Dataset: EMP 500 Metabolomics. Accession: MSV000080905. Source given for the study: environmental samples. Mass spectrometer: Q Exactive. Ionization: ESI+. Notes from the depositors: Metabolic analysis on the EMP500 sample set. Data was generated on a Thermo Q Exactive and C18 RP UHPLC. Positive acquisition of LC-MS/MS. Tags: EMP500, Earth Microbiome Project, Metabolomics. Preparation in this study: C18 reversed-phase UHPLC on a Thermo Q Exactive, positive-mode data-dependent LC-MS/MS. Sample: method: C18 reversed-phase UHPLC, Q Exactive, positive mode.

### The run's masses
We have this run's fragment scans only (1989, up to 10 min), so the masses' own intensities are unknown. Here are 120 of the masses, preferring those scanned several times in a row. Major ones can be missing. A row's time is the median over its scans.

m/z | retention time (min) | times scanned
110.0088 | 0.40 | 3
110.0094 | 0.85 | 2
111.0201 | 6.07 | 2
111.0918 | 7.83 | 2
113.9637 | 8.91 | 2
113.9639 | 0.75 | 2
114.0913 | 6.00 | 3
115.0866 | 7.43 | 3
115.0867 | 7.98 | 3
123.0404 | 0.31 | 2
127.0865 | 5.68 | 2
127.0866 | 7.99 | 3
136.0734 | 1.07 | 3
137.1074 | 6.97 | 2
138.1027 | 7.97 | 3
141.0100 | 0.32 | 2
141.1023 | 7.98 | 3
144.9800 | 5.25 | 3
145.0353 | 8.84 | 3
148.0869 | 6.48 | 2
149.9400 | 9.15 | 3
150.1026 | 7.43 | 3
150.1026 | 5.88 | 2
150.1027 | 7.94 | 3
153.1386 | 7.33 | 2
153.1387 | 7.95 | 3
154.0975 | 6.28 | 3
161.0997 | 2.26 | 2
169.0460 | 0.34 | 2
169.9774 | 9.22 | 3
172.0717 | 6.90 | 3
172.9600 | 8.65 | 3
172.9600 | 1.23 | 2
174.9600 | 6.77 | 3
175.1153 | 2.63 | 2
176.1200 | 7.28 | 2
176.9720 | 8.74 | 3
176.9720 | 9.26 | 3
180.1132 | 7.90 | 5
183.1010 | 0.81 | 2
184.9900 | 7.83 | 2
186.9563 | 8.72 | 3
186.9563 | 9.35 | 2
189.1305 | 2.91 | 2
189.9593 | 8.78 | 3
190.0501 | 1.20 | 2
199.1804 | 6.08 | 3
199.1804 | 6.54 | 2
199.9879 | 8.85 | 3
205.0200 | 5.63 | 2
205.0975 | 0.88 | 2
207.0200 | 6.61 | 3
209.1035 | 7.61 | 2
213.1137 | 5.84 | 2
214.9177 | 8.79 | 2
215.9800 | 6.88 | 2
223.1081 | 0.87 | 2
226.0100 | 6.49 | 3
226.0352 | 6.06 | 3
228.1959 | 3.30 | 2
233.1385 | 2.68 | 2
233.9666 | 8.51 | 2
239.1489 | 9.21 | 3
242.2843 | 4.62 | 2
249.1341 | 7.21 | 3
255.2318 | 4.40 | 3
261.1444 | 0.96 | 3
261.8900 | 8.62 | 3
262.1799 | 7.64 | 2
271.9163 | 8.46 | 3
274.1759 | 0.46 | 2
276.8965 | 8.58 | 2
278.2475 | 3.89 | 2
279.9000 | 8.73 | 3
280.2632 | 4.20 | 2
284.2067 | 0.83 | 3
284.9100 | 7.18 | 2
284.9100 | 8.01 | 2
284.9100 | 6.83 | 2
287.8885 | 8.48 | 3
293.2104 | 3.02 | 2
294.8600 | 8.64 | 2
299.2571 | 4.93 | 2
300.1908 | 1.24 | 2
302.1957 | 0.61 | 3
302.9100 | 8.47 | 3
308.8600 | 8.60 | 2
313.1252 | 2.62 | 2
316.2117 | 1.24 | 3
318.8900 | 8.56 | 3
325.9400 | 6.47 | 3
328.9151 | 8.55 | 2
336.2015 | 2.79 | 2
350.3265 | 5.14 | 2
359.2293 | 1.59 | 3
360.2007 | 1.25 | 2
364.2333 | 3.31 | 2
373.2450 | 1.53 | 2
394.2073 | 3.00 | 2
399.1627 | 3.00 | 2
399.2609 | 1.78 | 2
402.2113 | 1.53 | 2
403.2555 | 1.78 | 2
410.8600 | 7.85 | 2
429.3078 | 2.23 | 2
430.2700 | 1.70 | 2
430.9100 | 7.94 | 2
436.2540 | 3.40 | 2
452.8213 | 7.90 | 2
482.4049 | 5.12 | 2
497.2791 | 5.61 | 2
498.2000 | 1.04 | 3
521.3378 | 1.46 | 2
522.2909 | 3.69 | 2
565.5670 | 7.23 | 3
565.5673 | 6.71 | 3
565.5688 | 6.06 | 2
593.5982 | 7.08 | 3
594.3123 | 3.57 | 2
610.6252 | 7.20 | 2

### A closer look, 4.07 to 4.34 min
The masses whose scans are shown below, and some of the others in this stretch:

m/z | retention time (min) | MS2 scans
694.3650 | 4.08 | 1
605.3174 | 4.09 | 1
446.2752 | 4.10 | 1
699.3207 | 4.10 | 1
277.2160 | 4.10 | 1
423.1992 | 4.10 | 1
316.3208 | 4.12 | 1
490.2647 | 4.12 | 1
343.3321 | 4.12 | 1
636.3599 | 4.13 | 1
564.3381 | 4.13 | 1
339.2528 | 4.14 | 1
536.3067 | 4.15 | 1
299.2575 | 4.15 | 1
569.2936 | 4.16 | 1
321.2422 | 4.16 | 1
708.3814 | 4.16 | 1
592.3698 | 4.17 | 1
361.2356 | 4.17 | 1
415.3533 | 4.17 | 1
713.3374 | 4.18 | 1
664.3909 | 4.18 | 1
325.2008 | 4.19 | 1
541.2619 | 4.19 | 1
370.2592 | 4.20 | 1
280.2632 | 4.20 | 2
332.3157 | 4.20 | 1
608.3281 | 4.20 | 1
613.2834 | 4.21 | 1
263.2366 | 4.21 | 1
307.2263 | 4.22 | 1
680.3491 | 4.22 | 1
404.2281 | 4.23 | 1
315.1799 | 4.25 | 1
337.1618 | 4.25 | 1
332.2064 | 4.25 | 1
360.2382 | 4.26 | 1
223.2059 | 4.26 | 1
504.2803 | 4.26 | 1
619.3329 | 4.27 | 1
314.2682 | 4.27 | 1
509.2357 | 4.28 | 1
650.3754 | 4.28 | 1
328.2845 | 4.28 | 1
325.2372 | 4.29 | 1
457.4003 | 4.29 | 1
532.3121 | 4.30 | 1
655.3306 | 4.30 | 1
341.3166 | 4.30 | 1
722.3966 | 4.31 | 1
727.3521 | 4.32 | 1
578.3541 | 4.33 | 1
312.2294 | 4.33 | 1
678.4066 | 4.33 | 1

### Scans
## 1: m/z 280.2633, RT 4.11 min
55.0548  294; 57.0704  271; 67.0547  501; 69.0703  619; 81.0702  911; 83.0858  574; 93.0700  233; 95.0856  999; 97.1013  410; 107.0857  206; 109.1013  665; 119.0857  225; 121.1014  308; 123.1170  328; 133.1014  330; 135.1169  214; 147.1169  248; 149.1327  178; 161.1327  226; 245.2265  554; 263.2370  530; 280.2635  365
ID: A weak lead: FA 18:2 amide, C18H33NO, [M+H]+. Confidence 0.66.
Annotated peaks: 280.2635 precursor; 263.2370 C18H31O+ loss of NH3; 245.2265 C18H29+ loss of H2O + NH3; 149.1327 C11H17+; 147.1169 C11H15+; 135.1169 C10H15+; 133.1014 C10H13+; 123.1170 C9H15+; 121.1014 C9H13+; 119.0857 C9H11+; 109.1013 C8H13+; 107.0857 C8H11+; 97.1013 C7H13+; 95.0856 C7H11+; 93.0700 C7H9+; 83.0858 C6H11+; 81.0702 C6H9+; 69.0703 C5H9+; 67.0547 C5H7+; 57.0704 C4H9+; 55.0548 C4H7+

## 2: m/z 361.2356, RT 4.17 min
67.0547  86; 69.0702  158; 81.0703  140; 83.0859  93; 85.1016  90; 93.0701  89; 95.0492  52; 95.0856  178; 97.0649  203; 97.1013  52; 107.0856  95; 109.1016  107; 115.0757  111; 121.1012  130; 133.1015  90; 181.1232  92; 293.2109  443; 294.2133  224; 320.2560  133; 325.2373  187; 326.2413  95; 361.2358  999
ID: Best ion formula, uncertain: C20H34NaO4+. This scan alone may not settle the call. Confidence 0.84.
Annotated peaks: 361.2358 precursor; 181.1232 C11H17O2+; 133.1015 C10H13+; 121.1012 C9H13+; 115.0757 C6H11O2+; 109.1016 C8H13+; 107.0856 C8H11+; 97.1013 C7H13+; 97.0649 C6H9O+; 95.0856 C7H11+; 95.0492 C6H7O+; 93.0701 C7H9+; 85.1016 C6H13+; 83.0859 C6H11+; 81.0703 C6H9+; 69.0702 C5H9+; 67.0547 C5H7+

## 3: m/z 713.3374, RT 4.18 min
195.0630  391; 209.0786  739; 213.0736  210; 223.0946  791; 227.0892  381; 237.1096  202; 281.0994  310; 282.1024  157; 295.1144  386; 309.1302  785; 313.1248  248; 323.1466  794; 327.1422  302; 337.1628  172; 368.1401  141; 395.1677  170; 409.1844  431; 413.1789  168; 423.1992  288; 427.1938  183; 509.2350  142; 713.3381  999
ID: Ion C33H54NaO15+, likely [M+Na]+ of C33H54O15; structure open. Confidence 0.89. Likely class: Carboxylic acids and derivatives. This ion alone may not settle the call.
Annotated peaks: 713.3381 precursor; 509.2350 C24H38NaO10+; 427.1938 C19H32NaO9+; 395.1677 C18H28NaO8+; 323.1466 C15H24NaO6+; 313.1248 C13H22NaO7+; 309.1302 C14H22NaO6+; 295.1144 C13H20NaO6+; 281.0994 C12H18NaO6+; 237.1096 C11H18NaO4+; 227.0892 C9H16NaO5+; 223.0946 C10H16NaO4+; 213.0736 C8H14NaO5+; 209.0786 C9H14NaO4+; 195.0630 C8H12NaO4+

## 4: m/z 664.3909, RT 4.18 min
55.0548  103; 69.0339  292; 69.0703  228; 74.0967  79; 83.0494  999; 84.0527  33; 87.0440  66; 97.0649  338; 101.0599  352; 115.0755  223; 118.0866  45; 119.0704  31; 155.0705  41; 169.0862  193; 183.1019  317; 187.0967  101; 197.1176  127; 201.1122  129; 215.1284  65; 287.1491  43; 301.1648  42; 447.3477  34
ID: Ion C32H58NO13+, likely [M+NH4]+ of C32H54O13; structure open. Confidence 0.92.
Annotated peaks: 301.1648 C15H25O6+; 287.1491 C14H23O6+; 215.1284 C11H19O4+; 201.1122 C10H17O4+; 197.1176 C11H17O3+; 187.0967 C9H15O4+; 183.1019 C10H15O3+; 169.0862 C9H13O3+; 155.0705 C8H11O3+; 115.0755 C6H11O2+; 101.0599 C5H9O2+; 97.0649 C6H9O+; 87.0440 C4H7O2+; 83.0494 C5H7O+; 69.0703 C5H9+; 69.0339 C4H5O+; 55.0548 C4H7+

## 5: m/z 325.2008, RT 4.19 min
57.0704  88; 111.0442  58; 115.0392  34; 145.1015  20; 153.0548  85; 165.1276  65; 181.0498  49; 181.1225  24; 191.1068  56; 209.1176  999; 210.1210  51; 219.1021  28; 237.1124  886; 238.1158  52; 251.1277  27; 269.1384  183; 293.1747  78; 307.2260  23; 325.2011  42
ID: Ion C18H29O5+, likely [M+H]+ of C18H28O5; structure open. Confidence 0.83.
Annotated peaks: 325.2011 precursor; 293.1747 C17H25O4+ loss of CH4O; 269.1384 C14H21O5+ loss of C4H8; 237.1124 C13H17O4+ loss of C5H12O; 209.1176 C12H17O3+; 191.1068 C12H15O2+; 181.0498 C9H9O4+; 165.1276 C11H17O+; 153.0548 C8H9O3+; 111.0442 C6H7O2+; 57.0704 C4H9+

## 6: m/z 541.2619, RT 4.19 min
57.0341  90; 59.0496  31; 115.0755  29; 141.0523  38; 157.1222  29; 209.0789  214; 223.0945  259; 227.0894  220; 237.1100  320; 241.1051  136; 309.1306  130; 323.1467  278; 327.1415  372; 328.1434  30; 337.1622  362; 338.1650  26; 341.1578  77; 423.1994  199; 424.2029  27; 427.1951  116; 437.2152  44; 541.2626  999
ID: Ion C25H42NaO11+, likely [M+Na]+ of C25H42O11; structure open. Confidence 0.88.
Annotated peaks: 541.2626 precursor; 337.1622 C16H26NaO6+; 327.1415 C14H24NaO7+; 323.1467 C15H24NaO6+; 309.1306 C14H22NaO6+; 241.1051 C10H18NaO5+; 237.1100 C11H18NaO4+; 227.0894 C9H16NaO5+; 223.0945 C10H16NaO4+; 209.0789 C9H14NaO4+; 157.1222 C9H17O2+; 141.0523 C5H10NaO3+; 115.0755 C6H11O2+; 59.0496 C3H7O+; 57.0341 C3H5O+

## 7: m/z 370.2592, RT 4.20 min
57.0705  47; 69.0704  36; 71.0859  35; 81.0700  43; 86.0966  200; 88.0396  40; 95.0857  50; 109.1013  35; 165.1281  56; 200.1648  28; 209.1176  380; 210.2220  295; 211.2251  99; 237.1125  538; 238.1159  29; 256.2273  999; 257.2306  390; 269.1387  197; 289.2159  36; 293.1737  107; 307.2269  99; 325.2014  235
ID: Best ion formula, uncertain: C20H36NO5+. Confidence 0.80.
Annotated peaks: 325.2014 C18H29O5+ loss of C2H7N; 307.2269 C19H31O3+ loss of CH5NO2; 293.1737 C17H25O4+; 269.1387 C14H21O5+; 256.2273 C15H30NO2+; 210.2220 C14H28N+; 209.1176 C12H17O3+; 165.1281 C11H17O+; 95.0857 C7H11+; 86.0966 C5H12N+; 81.0700 C6H9+; 57.0705 C4H9+

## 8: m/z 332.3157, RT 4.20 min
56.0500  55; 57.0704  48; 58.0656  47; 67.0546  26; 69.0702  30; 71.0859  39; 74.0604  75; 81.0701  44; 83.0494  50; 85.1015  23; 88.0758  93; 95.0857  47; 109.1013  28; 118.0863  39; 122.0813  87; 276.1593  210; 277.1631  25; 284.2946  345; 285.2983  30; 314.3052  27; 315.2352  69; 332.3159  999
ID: Best ion formula, uncertain: C19H42NO3+. Confidence 0.84.
Annotated peaks: 332.3159 precursor; 314.3052 C19H40NO2+ loss of H2O; 284.2946 C18H38NO+ loss of CH4O2; 122.0813 C4H12NO3+; 118.0863 C5H12NO2+; 109.1013 C8H13+; 95.0857 C7H11+; 88.0758 C4H10NO+; 85.1015 C6H13+; 83.0494 C5H7O+; 81.0701 C6H9+; 74.0604 C3H8NO+; 71.0859 C5H11+; 69.0702 C5H9+; 67.0546 C5H7+; 58.0656 C3H8N+; 57.0704 C4H9+; 56.0500 C3H6N+

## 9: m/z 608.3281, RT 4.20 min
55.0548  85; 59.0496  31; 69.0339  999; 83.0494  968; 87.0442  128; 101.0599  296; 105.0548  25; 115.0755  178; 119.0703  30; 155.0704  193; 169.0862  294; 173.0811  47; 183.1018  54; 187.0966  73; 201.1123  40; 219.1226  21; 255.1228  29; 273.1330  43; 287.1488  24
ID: Ion C28H50NO13+, likely [M+NH4]+ of C28H46O13; structure open. Confidence 0.98. Likely class: Carboxylic acids and derivatives.
Annotated peaks: 273.1330 C13H21O6+; 187.0966 C9H15O4+; 183.1018 C10H15O3+; 173.0811 C8H13O4+; 169.0862 C9H13O3+; 155.0704 C8H11O3+; 115.0755 C6H11O2+; 101.0599 C5H9O2+; 87.0442 C4H7O2+; 83.0494 C5H7O+; 69.0339 C4H5O+; 55.0548 C4H7+

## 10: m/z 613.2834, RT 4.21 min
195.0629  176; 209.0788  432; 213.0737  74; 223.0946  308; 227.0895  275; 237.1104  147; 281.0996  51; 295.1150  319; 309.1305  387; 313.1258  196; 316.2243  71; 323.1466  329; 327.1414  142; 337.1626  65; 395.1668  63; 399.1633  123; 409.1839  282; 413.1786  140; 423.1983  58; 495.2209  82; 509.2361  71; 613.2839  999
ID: Comes out with scan 9, and the two masses fit one molecule, C28H46O13, as [M+NH4]+ there and [M+Na]+ here. So this ion is probably C28H46NaO13+.
Annotated peaks: 613.2839 precursor; 423.1983 C20H32NaO8+; 395.1668 C18H28NaO8+; 337.1626 C16H26NaO6+; 327.1414 C14H24NaO7+; 323.1466 C15H24NaO6+; 313.1258 C13H22NaO7+; 309.1305 C14H22NaO6+; 295.1150 C13H20NaO6+; 281.0996 C12H18NaO6+; 237.1104 C11H18NaO4+; 227.0895 C9H16NaO5+; 223.0946 C10H16NaO4+; 213.0737 C8H14NaO5+; 209.0788 C9H14NaO4+; 195.0629 C8H12NaO4+

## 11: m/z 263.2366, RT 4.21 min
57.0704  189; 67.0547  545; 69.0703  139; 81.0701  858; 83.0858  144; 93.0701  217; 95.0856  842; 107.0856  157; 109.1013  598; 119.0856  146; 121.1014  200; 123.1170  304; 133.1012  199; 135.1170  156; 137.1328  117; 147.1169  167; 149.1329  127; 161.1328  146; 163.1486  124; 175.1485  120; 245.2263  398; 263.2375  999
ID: Appears at about the same time as scan 1, and together they fit one molecule, C18H33NO, as [M+H]+ there and [M+H-NH3]+ here. So this ion is probably C18H31O+.
Annotated peaks: 263.2375 precursor; 245.2263 C18H29+ loss of H2O; 175.1485 C13H19+ loss of C5H12O; 163.1486 C12H19+; 161.1328 C12H17+; 149.1329 C11H17+; 147.1169 C11H15+; 137.1328 C10H17+; 135.1170 C10H15+; 133.1012 C10H13+; 123.1170 C9H15+; 121.1014 C9H13+; 119.0856 C9H11+; 109.1013 C8H13+; 107.0856 C8H11+; 95.0856 C7H11+; 93.0701 C7H9+; 83.0858 C6H11+; 81.0701 C6H9+; 69.0703 C5H9+; 67.0547 C5H7+; 57.0704 C4H9+

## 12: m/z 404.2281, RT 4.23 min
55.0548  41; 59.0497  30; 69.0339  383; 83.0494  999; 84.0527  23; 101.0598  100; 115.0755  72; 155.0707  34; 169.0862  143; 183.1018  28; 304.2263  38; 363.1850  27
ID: Ion C19H34NO8+, likely [M+NH4]+ of C19H30O8; structure open. Confidence 0.82.
Annotated peaks: 169.0862 C9H13O3+; 115.0755 C6H11O2+; 101.0598 C5H9O2+; 83.0494 C5H7O+; 69.0339 C4H5O+; 55.0548 C4H7+

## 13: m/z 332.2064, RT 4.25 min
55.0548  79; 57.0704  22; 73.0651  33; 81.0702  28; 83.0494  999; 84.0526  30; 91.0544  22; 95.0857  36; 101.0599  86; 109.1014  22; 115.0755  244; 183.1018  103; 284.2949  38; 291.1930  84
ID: Ion C16H30NO6+, likely [M+NH4]+ of C16H26O6; structure open. This ion alone may not settle the call. Confidence 0.92.
Annotated peaks: 183.1018 C10H15O3+; 115.0755 C6H11O2+; 101.0599 C5H9O2+; 83.0494 C5H7O+; 55.0548 C4H7+

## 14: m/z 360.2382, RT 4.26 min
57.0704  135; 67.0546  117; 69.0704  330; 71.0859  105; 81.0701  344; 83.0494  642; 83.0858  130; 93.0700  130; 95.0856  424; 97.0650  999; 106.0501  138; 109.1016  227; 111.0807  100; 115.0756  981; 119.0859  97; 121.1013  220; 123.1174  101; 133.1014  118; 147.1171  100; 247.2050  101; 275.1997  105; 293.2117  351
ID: Ion C18H34NO6+, likely [M+NH4]+ of C18H30O6; structure open. Confidence 0.76.
Ranked candidates for C18H30O6 [M+NH4]+: 7,8,15,16,23,24-hexaoxatrispiro[5.2.59.2.517.26]tetracosane, C1CCC2(CC1)OOC1(CCCCC1)OOC1(CCCCC1)OO2: 0.15; none of these: 0.85
Annotated peaks: 247.2050 C17H27O+; 147.1171 C11H15+; 133.1014 C10H13+; 123.1174 C9H15+; 121.1013 C9H13+; 119.0859 C9H11+; 115.0756 C6H11O2+; 111.0807 C7H11O+; 109.1016 C8H13+; 97.0650 C6H9O+; 95.0856 C7H11+; 93.0700 C7H9+; 83.0858 C6H11+; 83.0494 C5H7O+; 81.0701 C6H9+; 71.0859 C5H11+; 69.0704 C5H9+; 67.0546 C5H7+; 57.0704 C4H9+

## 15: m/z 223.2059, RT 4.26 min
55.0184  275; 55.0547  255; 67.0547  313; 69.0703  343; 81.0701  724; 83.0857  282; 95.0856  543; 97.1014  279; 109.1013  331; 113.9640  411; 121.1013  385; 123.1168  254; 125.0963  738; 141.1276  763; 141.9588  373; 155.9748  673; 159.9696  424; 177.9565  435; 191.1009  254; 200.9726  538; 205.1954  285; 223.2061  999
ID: Ion C15H27O+, likely [M+H]+ of C15H26O; structure open. Confidence 0.75.
Annotated peaks: 223.2061 precursor; 205.1954 C15H25+ loss of H2O; 141.1276 C9H17O+ loss of C6H10; 125.0963 C8H13O+ loss of C7H14; 123.1168 C9H15+; 121.1013 C9H13+; 109.1013 C8H13+; 97.1014 C7H13+; 95.0856 C7H11+; 83.0857 C6H11+; 81.0701 C6H9+; 69.0703 C5H9+; 67.0547 C5H7+; 55.0547 C4H7+; 55.0184 C3H3O+

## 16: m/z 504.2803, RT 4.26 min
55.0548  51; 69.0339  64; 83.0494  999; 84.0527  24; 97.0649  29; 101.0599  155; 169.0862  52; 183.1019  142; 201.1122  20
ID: Ion C24H42NO10+, likely [M+NH4]+ of C24H38O10; structure open. Confidence 0.78.
Annotated peaks: 183.1019 C10H15O3+; 169.0862 C9H13O3+; 101.0599 C5H9O2+; 83.0494 C5H7O+; 69.0339 C4H5O+; 55.0548 C4H7+

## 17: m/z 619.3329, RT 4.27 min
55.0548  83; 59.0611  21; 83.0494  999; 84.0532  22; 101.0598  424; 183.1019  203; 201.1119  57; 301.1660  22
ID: Best ion formula, uncertain: C30H51O13+. Confidence 0.51.
Annotated peaks: 201.1119 C10H17O4+; 183.1019 C10H15O3+; 101.0598 C5H9O2+; 83.0494 C5H7O+; 55.0548 C4H7+

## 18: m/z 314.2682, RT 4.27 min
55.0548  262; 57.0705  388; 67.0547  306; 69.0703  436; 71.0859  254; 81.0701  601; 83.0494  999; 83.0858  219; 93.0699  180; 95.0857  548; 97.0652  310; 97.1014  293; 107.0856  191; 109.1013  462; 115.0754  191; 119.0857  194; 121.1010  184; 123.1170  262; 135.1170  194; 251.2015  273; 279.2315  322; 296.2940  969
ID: Ion C18H36NO3+, likely [M+NH4]+ of C18H32O3; structure open. Confidence 0.94.
Annotated peaks: 279.2315 C18H31O2+ loss of H2O + NH3; 251.2015 C16H27O2+; 135.1170 C10H15+; 123.1170 C9H15+; 121.1010 C9H13+; 119.0857 C9H11+; 115.0754 C6H11O2+; 109.1013 C8H13+; 107.0856 C8H11+; 97.1014 C7H13+; 97.0652 C6H9O+; 95.0857 C7H11+; 93.0699 C7H9+; 83.0858 C6H11+; 83.0494 C5H7O+; 81.0701 C6H9+; 71.0859 C5H11+; 69.0703 C5H9+; 67.0547 C5H7+; 57.0705 C4H9+; 55.0548 C4H7+

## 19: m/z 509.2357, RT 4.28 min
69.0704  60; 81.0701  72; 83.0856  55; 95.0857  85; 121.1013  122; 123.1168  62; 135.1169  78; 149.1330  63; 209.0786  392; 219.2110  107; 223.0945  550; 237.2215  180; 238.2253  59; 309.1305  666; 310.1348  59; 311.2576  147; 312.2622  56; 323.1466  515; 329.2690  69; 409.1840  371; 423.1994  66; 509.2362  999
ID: Appears at about the same time as scan 16, and together they fit one molecule, C24H38O10, as [M+NH4]+ there and [M+Na]+ here. That would make the ion C24H38NaO10+.
Annotated peaks: 509.2362 precursor; 323.1466 C15H24NaO6+; 309.1305 C14H22NaO6+; 237.2215 C16H29O+; 223.0945 C10H16NaO4+; 219.2110 C16H27+; 209.0786 C9H14NaO4+; 149.1330 C11H17+; 135.1169 C10H15+; 123.1168 C9H15+; 121.1013 C9H13+; 95.0857 C7H11+; 83.0856 C6H11+; 81.0701 C6H9+; 69.0704 C5H9+

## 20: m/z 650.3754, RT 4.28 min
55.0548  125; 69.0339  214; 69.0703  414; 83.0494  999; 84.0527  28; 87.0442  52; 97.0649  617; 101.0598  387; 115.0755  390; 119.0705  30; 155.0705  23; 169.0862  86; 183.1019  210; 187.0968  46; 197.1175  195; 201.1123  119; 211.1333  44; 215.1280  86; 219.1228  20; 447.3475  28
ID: Ion C31H56NO13+, likely [M+NH4]+ of C31H52O13; structure open. Confidence 0.97. Likely class: Carboxylic acids and derivatives.
Annotated peaks: 215.1280 C11H19O4+; 211.1333 C12H19O3+; 201.1123 C10H17O4+; 197.1175 C11H17O3+; 187.0968 C9H15O4+; 183.1019 C10H15O3+; 169.0862 C9H13O3+; 115.0755 C6H11O2+; 101.0598 C5H9O2+; 97.0649 C6H9O+; 87.0442 C4H7O2+; 83.0494 C5H7O+; 69.0703 C5H9+; 69.0339 C4H5O+; 55.0548 C4H7+

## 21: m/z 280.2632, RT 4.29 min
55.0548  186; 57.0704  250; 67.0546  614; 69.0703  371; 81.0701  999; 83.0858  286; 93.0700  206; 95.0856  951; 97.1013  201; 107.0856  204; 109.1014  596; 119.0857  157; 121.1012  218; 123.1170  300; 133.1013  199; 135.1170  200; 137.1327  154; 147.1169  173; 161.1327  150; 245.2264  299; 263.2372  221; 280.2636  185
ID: Composition C18H34NO+; not identified further. Confidence 1.00. Likely class: Fatty Acyls.
Annotated peaks: 280.2636 precursor; 263.2372 C18H31O+ loss of NH3; 245.2264 C18H29+ loss of H2O + NH3; 147.1169 C11H15+; 137.1327 C10H17+; 135.1170 C10H15+; 133.1013 C10H13+; 123.1170 C9H15+; 121.1012 C9H13+; 119.0857 C9H11+; 109.1014 C8H13+; 107.0856 C8H11+; 97.1013 C7H13+; 95.0856 C7H11+; 93.0700 C7H9+; 83.0858 C6H11+; 81.0701 C6H9+; 69.0703 C5H9+; 67.0546 C5H7+; 57.0704 C4H9+; 55.0548 C4H7+

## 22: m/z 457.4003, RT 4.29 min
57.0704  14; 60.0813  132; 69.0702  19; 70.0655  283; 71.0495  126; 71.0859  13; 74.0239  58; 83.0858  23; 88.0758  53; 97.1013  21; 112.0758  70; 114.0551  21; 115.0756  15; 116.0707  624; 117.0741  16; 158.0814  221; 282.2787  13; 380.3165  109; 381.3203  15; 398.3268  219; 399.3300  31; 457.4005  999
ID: Losses from the precursor: C3H9N to 398.3268. Fragments with one fitting formula: 116.0707 C5H10NO2+, 88.0758 C4H10NO+, 74.0239 C2H4NO2+, 70.0655 C4H8N+, 60.0813 C3H10N+. Possible markers: 70.0655 (proline immonium). Ranked ion formulas (unconfirmed): C26H53N2O4+, score 0.38.

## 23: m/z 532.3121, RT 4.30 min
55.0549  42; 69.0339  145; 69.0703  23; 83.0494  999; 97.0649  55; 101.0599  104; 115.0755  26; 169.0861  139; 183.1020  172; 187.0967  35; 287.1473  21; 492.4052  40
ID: Ion C26H46NO10+, likely [M+NH4]+ of C26H42O10; structure open. Confidence 0.71.
Annotated peaks: 183.1020 C10H15O3+; 169.0861 C9H13O3+; 101.0599 C5H9O2+; 97.0649 C6H9O+; 83.0494 C5H7O+; 69.0339 C4H5O+; 55.0549 C4H7+

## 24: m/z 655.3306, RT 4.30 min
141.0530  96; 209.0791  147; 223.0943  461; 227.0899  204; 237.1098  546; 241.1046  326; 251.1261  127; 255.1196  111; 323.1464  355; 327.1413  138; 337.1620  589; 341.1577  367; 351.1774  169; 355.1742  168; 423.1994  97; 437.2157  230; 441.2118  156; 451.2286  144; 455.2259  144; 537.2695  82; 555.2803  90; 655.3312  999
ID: Appears at about the same time as scan 20, and the two masses fit one molecule, C31H52O13, as [M+NH4]+ there and [M+Na]+ here. Tentatively COC(=O)C(OC(=O)C(OC(=O)C(OC(=O)C(OC(=O)C(OC(=O)C(O)C(C)C)C(C)C)C(C)C)C(C)C)C(C)C)C(C)C (C31H52O13, [M+Na]+). Confidence 0.60. Likely class: Carboxylic acids and derivatives.
Ranked candidates for C31H52O13 [M+Na]+: COC(=O)C(OC(=O)C(OC(=O)C(OC(=O)C(OC(=O)C(OC(=O)C(O)C(C)C)C(C)C)C(C)C)C(C)C)C(C)C)C(C)C: 0.60; none of these: 0.40
Annotated peaks: 655.3312 precursor; 451.2286 C22H36NaO8+; 351.1774 C17H28NaO6+; 337.1620 C16H26NaO6+; 327.1413 C14H24NaO7+; 323.1464 C15H24NaO6+; 255.1196 C11H20NaO5+; 251.1261 C12H20NaO4+; 241.1046 C10H18NaO5+; 237.1098 C11H18NaO4+; 227.0899 C9H16NaO5+; 223.0943 C10H16NaO4+; 209.0791 C9H14NaO4+; 141.0530 C5H10NaO3+

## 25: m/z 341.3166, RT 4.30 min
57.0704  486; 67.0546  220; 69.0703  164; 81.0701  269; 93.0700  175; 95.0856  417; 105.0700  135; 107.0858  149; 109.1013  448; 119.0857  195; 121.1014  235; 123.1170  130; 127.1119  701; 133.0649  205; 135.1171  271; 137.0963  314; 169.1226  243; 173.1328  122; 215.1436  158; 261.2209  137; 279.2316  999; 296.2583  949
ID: Best ion formula, uncertain: C20H41N2O2+. Confidence 0.69.
Annotated peaks: 296.2583 C18H34NO2+ loss of C2H7N; 173.1328 C13H17+; 169.1226 C10H17O2+; 137.0963 C9H13O+; 135.1171 C10H15+; 133.0649 C9H9O+; 127.1119 C8H15O+; 123.1170 C9H15+; 121.1014 C9H13+; 119.0857 C9H11+; 109.1013 C8H13+; 107.0858 C8H11+; 105.0700 C8H9+; 95.0856 C7H11+; 93.0700 C7H9+; 81.0701 C6H9+; 69.0703 C5H9+; 67.0546 C5H7+; 57.0704 C4H9+

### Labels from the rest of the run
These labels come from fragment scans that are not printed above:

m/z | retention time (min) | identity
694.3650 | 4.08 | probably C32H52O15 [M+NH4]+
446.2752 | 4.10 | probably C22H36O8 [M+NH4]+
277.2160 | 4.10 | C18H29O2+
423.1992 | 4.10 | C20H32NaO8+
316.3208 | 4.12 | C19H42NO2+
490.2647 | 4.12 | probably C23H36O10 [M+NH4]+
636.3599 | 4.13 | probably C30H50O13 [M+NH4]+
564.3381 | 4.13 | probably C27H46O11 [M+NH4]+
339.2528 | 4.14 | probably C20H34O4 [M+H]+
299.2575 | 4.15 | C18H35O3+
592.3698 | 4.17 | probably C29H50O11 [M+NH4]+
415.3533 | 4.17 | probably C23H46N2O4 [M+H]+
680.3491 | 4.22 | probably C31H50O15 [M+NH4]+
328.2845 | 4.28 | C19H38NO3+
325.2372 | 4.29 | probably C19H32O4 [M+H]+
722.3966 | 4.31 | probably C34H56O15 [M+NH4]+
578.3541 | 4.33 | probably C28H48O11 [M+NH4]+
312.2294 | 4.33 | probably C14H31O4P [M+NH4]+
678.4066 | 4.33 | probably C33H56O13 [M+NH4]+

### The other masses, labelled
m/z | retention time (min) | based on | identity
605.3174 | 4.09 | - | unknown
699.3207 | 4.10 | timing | probably [M+Na]+ of the molecule that gives 694.3650 (C32H52O15)
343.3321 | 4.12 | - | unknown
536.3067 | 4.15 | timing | probably [M+NH4]+ of the molecule that gives 541.2619 (C25H42O11)
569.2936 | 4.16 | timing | probably [M+Na]+ of the molecule that gives 564.3381 (C27H46O11)
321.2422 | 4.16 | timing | probably [M+H-H2O]+ of the molecule that gives 339.2528 (C20H34O4)
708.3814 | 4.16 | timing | probably [M+NH4]+ of the molecule that gives 713.3374 (C33H54O15)
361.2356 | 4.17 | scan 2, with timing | probably [M+Na]+ of the molecule that gives 339.2528 (C20H34O4)
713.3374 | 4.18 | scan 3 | probably C33H54O15 [M+Na]+
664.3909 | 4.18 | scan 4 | probably C32H54O13 [M+NH4]+
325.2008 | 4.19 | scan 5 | probably C18H28O5 [M+H]+
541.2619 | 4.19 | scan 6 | probably C25H42O11 [M+Na]+
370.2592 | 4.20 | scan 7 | tentatively C20H36NO5+
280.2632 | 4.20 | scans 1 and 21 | tentatively FA 18:2 amide, C18H33NO [M+H]+
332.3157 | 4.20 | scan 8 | tentatively C19H42NO3+
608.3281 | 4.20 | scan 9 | probably C28H46O13 [M+NH4]+
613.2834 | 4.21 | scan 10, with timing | probably [M+Na]+ of the molecule that gives 608.3281 (C28H46O13)
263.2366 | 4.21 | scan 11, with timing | probably [M+H-NH3]+ of the molecule that gives 280.2632 (tentatively FA 18:2 amide)
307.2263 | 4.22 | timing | probably [M+H-H2O]+ of the molecule that gives 325.2372 (C19H32O4)
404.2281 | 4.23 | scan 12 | probably C19H30O8 [M+NH4]+
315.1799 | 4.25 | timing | probably [M+H]+ of the molecule that gives 332.2064 (C16H26O6)
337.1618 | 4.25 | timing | probably [M+Na]+ of the molecule that gives 332.2064 (C16H26O6)
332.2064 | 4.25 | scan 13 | probably C16H26O6 [M+NH4]+
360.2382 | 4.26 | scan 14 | probably C18H30O6 [M+NH4]+
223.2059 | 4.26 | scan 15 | probably C15H26O [M+H]+
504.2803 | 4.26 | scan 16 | probably C24H38O10 [M+NH4]+
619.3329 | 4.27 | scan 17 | tentatively C30H51O13+
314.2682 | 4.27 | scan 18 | probably C18H32O3 [M+NH4]+
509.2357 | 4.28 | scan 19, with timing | probably [M+Na]+ of the molecule that gives 504.2803 (C24H38O10)
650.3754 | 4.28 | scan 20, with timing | probably [M+NH4]+ of the molecule that gives 655.3306 (C31H52O13)
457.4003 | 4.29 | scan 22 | unknown
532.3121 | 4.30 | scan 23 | probably C26H42O10 [M+NH4]+
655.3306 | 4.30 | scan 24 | tentatively COC(=O)C(OC(=O)C(OC(=O)C(OC(=O)C(OC(=O)C(OC(=O)C(O)C(C)C)C(C)C)C(C)C)C(C)C)C(C)C)C(C)C, C31H52O13 [M+Na]+
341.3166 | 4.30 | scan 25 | tentatively C20H41N2O2+
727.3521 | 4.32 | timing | probably [M+Na]+ of the molecule that gives 722.3966 (C34H56O15)

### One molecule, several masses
- At 4.08 min, 2 masses probably come from one molecule, C32H52O15: 694.3650 [M+NH4]+ and 699.3207 [M+Na]+.
- At 4.13 min, 2 masses probably come from one molecule, C27H46O11: 564.3381 [M+NH4]+ and 569.2936 [M+Na]+.
- At 4.14 min, 3 masses probably come from one molecule, C20H34O4: 339.2528 [M+H]+, 361.2356 [M+Na]+ and 321.2422 [M+H-H2O]+.
- At 4.18 min, 2 masses probably come from one molecule, C33H54O15: 713.3374 [M+Na]+ and 708.3814 [M+NH4]+.
- At 4.19 min, 2 masses probably come from one molecule, C25H42O11: 541.2619 [M+Na]+ and 536.3067 [M+NH4]+.
- At 4.20 min, 2 masses probably come from one molecule, tentatively FA 18:2 amide (C18H33NO): 280.2632 [M+H]+ and 263.2366 [M+H-NH3]+.
- At 4.20 min, 2 masses probably come from one molecule, C28H46O13: 608.3281 [M+NH4]+ and 613.2834 [M+Na]+.
- At 4.25 min, 3 masses probably come from one molecule, C16H26O6: 332.2064 [M+NH4]+, 315.1799 [M+H]+ and 337.1618 [M+Na]+.
- At 4.26 min, 2 masses probably come from one molecule, C24H38O10: 504.2803 [M+NH4]+ and 509.2357 [M+Na]+.
- At 4.29 min, 2 masses probably come from one molecule, C19H32O4: 325.2372 [M+H]+ and 307.2263 [M+H-H2O]+.
- At 4.30 min, 2 masses probably come from one molecule, tentatively COC(=O)C(OC(=O)C(OC(=O)C(OC(=O)C(OC(=O)C(OC(=O)C(O)C(C)C)C(C)C)C(C)C)C(C)C)C(C)C)C(C)C (C31H52O13): 655.3306 [M+Na]+ and 650.3754 [M+NH4]+.
- At 4.31 min, 2 masses probably come from one molecule, C34H56O15: 722.3966 [M+NH4]+ and 727.3521 [M+Na]+.